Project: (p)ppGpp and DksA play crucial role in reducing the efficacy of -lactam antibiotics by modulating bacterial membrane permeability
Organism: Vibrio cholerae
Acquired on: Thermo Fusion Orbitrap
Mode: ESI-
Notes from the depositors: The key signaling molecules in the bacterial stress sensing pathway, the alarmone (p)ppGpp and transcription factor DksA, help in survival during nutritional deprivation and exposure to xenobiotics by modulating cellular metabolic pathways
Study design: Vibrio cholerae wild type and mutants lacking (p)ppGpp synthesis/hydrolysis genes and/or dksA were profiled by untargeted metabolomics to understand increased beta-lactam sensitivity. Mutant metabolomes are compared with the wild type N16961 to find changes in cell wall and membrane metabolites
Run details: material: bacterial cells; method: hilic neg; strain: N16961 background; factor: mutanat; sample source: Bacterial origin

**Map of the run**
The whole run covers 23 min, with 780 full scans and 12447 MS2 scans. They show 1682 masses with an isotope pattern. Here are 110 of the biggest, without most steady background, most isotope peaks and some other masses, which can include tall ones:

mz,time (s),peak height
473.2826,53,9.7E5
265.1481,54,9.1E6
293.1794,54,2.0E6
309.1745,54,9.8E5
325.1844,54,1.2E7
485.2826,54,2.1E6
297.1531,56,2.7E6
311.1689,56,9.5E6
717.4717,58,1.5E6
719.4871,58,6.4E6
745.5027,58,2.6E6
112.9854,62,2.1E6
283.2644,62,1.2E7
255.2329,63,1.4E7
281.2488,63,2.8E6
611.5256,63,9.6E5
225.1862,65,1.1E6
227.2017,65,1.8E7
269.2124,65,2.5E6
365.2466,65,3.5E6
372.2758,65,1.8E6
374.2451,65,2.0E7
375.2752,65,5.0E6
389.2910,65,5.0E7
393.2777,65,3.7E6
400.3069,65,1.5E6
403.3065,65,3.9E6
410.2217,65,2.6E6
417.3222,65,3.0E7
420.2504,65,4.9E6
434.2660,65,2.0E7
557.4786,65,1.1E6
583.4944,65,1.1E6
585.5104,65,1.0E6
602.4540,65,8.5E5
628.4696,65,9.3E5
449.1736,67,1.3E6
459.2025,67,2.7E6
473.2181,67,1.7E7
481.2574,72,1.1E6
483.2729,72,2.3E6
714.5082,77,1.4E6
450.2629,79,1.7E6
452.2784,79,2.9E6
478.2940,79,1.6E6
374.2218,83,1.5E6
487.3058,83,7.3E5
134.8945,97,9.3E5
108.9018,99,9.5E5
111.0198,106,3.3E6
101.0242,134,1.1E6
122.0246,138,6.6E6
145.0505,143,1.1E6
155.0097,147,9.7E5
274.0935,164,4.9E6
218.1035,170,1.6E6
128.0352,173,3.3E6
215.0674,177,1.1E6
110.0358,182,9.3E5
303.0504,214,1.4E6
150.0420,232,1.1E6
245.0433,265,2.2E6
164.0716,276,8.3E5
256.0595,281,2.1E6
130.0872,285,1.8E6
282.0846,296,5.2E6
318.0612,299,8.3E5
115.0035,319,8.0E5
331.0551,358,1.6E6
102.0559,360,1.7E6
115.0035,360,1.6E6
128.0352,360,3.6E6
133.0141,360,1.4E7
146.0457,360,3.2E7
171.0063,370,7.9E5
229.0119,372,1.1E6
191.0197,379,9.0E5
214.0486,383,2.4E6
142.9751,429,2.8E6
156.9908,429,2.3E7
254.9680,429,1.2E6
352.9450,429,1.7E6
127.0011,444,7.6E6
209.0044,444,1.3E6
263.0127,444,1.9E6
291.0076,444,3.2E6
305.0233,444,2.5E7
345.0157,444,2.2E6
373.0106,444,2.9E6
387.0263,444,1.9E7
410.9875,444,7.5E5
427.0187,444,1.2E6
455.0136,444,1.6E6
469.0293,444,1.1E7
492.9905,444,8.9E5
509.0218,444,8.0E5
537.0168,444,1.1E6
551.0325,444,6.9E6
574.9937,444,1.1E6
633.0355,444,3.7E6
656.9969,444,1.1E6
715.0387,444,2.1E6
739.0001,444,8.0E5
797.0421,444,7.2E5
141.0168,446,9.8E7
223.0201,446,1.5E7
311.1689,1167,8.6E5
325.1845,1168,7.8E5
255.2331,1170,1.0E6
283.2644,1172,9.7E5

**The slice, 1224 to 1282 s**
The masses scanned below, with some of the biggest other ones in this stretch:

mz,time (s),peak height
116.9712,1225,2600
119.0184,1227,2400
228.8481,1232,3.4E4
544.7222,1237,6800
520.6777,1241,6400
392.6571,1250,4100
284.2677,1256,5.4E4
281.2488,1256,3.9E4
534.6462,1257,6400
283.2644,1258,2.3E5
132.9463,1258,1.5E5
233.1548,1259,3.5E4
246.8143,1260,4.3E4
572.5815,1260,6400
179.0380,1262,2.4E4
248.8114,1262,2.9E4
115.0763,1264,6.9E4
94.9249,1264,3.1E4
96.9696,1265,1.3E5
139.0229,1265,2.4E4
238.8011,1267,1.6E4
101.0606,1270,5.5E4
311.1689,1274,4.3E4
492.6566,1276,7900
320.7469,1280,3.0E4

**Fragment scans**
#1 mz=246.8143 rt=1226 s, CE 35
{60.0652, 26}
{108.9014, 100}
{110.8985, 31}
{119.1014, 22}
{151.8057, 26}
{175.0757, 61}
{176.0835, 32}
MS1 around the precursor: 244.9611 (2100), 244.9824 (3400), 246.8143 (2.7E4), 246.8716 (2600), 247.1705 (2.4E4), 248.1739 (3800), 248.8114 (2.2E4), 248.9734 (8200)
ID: Reads as inorganic or metal-containing ion. This scan alone may not settle the call. (p = 0.78)

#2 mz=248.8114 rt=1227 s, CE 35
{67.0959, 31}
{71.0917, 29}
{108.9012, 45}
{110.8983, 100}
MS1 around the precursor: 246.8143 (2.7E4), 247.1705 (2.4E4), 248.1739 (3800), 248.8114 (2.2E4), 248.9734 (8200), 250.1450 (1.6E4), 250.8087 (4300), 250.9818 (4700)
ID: Reads as inorganic or metal-containing ion. (p = 0.65)

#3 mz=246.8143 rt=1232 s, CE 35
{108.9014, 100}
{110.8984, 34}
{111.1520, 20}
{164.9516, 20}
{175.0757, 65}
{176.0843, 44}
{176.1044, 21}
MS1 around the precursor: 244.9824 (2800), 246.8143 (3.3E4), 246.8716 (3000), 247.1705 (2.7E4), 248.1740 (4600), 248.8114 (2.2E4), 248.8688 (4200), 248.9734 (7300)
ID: Reads as inorganic or metal-containing ion. This scan alone may not settle the call. (p = 0.78)

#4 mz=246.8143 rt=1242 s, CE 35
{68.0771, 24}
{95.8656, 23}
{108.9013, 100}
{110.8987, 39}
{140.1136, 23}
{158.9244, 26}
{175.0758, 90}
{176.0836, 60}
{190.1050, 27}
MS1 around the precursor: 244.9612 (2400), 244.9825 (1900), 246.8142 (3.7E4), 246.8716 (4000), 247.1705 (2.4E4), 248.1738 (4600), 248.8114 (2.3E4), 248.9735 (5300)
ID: Reads as inorganic or metal-containing ion. This scan alone may not settle the call. (p = 0.78)

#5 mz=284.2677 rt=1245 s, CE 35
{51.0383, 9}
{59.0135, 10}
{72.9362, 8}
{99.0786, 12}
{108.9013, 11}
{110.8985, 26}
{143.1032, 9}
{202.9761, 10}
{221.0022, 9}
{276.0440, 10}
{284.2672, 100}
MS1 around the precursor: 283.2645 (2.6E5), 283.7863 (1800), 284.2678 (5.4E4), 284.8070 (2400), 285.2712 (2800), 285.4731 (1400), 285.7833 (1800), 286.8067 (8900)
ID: Ion formula C18H35O2-; adduct and structure open. The selected precursor is its M+1 isotope peak.

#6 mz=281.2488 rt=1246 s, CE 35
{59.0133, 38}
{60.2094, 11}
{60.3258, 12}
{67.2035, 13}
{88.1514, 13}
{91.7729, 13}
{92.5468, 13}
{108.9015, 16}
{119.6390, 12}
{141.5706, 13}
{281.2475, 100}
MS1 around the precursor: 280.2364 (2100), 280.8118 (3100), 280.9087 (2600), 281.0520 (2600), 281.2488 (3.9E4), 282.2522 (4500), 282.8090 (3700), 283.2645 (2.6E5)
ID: Ion formula C18H33O2-; adduct and structure open. This scan alone may not settle the call.

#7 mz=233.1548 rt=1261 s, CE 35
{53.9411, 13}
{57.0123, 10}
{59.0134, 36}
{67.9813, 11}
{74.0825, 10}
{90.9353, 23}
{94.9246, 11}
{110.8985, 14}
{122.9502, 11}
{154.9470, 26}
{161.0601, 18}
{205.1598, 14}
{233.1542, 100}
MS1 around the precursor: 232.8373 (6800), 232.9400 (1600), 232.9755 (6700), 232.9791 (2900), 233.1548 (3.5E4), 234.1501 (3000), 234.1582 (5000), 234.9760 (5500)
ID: Best ion formula, uncertain: C15H21O2-.

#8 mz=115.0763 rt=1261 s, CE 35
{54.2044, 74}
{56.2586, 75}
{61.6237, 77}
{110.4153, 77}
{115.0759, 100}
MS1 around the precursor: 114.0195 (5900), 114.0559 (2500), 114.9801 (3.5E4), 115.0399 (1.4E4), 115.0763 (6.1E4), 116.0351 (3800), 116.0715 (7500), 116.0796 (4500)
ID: Best ion formula, uncertain: C6H11O2-. This scan alone may not settle the call. Much of the strong signal is not assigned to this ion.

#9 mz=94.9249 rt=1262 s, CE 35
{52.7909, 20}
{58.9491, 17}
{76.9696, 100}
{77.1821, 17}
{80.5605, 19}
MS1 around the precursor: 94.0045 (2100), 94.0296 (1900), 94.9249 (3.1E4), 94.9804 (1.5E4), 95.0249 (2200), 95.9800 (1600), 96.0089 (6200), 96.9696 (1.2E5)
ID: Reads as inorganic or metal-containing ion. This scan alone may not settle the call. (p = 0.78)

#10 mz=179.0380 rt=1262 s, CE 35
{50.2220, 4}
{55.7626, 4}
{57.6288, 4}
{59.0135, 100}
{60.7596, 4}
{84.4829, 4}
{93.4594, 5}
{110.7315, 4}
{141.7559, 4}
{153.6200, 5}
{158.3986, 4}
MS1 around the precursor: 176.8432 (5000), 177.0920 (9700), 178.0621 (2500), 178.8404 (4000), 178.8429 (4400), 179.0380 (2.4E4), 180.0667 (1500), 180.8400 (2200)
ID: C6H11O4S-; most likely C6H12O4S as [M-H]-. No structure assigned. This scan alone may not settle the call. (p = 0.84).
Annotated peaks:
- 59.0135: C2H3O2-

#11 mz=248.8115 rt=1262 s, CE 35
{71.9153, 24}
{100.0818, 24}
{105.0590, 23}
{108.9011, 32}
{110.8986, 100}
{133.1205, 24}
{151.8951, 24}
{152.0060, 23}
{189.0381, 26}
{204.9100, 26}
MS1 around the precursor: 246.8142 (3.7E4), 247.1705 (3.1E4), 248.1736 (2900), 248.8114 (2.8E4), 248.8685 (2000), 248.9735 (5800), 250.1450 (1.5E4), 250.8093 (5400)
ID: Reads as inorganic or metal-containing ion. This scan alone may not settle the call. (p = 0.78)

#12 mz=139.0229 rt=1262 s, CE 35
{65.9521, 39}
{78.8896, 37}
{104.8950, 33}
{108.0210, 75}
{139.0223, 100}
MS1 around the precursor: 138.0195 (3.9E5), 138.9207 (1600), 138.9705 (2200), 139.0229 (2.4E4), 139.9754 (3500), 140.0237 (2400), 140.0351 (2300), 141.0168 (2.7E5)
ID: Ion formula C6H4NO3-; adduct and structure open. The selected precursor is its M+1 isotope peak.

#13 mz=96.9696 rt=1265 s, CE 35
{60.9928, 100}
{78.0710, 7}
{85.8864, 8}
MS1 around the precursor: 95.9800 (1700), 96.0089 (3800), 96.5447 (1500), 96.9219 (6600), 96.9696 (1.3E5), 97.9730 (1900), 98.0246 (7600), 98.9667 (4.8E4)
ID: Best ion formula, uncertain: CH2ClO3-. This scan alone may not settle the call. (p = 0.88).
Candidates, with the chance of each:
- Carbonic acid, O=C(O)O as [M+Cl]- 0.20
- chloromethanetriol, OC(O)(O)Cl as [M-H]- 0.04
- other 0.76
Annotated peaks:
- 60.9928: CHO3- (HCl lost)

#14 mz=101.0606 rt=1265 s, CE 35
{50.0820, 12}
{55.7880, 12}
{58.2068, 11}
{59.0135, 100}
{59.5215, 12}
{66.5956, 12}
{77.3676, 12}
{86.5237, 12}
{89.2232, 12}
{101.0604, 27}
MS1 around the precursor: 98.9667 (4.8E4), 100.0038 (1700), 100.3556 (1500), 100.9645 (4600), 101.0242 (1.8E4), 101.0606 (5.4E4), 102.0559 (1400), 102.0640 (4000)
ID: C5H9O2-; most likely C5H10O2 as [M-H]-. No structure assigned. This scan alone may not settle the call. (p = 0.71).
Candidates for C5H10O2 [M-H]-, with the chance of each:
- Isopropyl acetate, CC(=O)OC(C)C 0.25
- Propyl acetate, CCCOC(C)=O 0.14
- isovalerate, CC(C)CC(=O)O 0.04
- pent-4-ene-2,2-diol, C=CCC(C)(O)O 0.03
- other 0.54
Annotated peaks:
- 59.0135: C2H3O2- (C3H6 lost)
- 101.0604: C5H9O2- (precursor)

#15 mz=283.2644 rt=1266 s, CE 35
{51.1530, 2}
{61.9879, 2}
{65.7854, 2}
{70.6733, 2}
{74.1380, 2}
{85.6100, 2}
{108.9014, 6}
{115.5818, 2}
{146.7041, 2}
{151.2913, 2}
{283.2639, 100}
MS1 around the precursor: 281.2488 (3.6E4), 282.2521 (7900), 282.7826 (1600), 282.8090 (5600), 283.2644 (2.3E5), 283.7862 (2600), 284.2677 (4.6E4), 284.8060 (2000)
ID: Best ion formula, uncertain: C18H35O2-. This scan alone may not settle the call.

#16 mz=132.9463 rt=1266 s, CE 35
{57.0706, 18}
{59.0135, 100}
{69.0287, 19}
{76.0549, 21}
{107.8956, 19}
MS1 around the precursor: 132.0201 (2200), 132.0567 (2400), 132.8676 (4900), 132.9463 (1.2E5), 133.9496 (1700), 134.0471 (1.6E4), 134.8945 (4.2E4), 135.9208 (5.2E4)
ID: No formula scored well. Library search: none.

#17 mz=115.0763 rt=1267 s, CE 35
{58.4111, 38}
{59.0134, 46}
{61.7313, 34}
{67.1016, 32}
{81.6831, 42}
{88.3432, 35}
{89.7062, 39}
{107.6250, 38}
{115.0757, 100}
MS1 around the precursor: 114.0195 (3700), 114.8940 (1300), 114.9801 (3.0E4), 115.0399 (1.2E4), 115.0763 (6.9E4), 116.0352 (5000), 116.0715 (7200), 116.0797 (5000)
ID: Best ion formula, uncertain: C6H11O2-. This scan alone may not settle the call. Much of the strong signal is not assigned to this ion.

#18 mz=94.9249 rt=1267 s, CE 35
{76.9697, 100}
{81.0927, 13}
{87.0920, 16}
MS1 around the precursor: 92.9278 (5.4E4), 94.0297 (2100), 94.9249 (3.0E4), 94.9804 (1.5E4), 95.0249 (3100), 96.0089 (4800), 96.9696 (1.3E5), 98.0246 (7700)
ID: Reads as inorganic or metal-containing ion. This scan alone may not settle the call. (p = 0.78)

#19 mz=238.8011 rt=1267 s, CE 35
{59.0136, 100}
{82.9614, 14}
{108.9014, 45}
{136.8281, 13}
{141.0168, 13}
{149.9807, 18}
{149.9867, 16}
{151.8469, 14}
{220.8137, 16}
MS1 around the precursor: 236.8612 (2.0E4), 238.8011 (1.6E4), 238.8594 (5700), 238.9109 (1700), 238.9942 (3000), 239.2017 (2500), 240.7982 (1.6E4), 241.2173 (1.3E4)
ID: Reads as inorganic or metal-containing ion. (p = 0.65)

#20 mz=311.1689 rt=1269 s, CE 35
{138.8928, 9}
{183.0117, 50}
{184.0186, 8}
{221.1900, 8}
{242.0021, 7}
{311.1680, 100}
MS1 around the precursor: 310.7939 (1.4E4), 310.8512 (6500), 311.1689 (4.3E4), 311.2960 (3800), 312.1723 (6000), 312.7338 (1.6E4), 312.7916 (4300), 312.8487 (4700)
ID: Best ion formula, uncertain: C17H27O3S-. (p = 0.68).
Candidates for C17H28O3S [M-H]-, with the chance of each:
- 4-undecylbenzenesulfonic acid, CCCCCCCCCCCc1ccc(S(=O)(=O)O)cc1 0.14
- 4-undecan-3-ylbenzenesulfonic acid, CCCCCCCCC(CC)c1ccc(S(=O)(=O)O)cc1 0.07
- 4-undecan-2-ylbenzenesulfonic acid, CCCCCCCCCC(C)c1ccc(S(=O)(=O)O)cc1 0.03
- other 0.76
Annotated peaks:
- 183.0117: C8H7O3S-
- 184.0186: C8H8O3S-•
- 221.1900: C15H25O- (C2H2O2S lost)
- 311.1680: C17H27O3S- (precursor)

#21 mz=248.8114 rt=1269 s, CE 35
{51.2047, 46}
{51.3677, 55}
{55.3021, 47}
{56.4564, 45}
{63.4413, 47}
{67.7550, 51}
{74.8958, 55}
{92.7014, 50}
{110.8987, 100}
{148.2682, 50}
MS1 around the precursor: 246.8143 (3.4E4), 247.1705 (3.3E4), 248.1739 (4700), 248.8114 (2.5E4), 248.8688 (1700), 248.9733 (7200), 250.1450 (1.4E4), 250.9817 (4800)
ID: Reads as inorganic or metal-containing ion. This scan alone may not settle the call. (p = 0.78)

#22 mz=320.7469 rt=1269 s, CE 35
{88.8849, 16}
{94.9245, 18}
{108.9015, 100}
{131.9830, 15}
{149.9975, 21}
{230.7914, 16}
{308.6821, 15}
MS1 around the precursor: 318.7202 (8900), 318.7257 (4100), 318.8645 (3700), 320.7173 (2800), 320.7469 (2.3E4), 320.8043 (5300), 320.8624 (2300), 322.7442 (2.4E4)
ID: Reads as inorganic or metal-containing ion. (p = 0.80)

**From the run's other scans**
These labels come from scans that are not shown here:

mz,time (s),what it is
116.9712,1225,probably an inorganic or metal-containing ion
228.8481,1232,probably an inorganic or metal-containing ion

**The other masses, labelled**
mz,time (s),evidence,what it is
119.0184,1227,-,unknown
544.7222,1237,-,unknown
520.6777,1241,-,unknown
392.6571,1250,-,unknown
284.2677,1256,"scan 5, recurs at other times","perhaps an isotope peak of C18H35O2- (perhaps background, or a peak's tail)"
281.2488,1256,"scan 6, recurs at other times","probably C18H33O2- (perhaps background, or a peak's tail)"
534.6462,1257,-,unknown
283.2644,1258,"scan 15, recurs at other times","tentatively C18H35O2- (perhaps background, or a peak's tail)"
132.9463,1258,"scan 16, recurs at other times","unknown (perhaps background, or a peak's tail)"
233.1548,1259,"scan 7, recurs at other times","tentatively C15H21O2- (perhaps background, or a peak's tail)"
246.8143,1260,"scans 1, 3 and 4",probably an inorganic or metal-containing ion
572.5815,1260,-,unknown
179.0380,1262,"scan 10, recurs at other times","probably C6H12O4S [M-H]- (perhaps background, or a peak's tail)"
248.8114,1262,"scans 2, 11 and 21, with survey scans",probably an isotope peak of 246.8143
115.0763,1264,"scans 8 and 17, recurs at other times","tentatively C6H11O2- (the spectrum may be mixed) (perhaps background, or a peak's tail)"
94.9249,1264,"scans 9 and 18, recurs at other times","probably an inorganic or metal-containing ion (perhaps background, or a peak's tail)"
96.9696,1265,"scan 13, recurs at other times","tentatively CH2ClO3- (perhaps background, or a peak's tail)"
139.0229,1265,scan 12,perhaps an isotope peak of C6H4NO3-
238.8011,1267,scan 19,probably an inorganic or metal-containing ion
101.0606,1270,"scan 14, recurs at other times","probably C5H10O2 [M-H]- (perhaps background, or a peak's tail)"
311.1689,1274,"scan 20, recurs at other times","tentatively C17H27O3S- (perhaps background, or a peak's tail)"
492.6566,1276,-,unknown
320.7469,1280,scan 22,probably an inorganic or metal-containing ion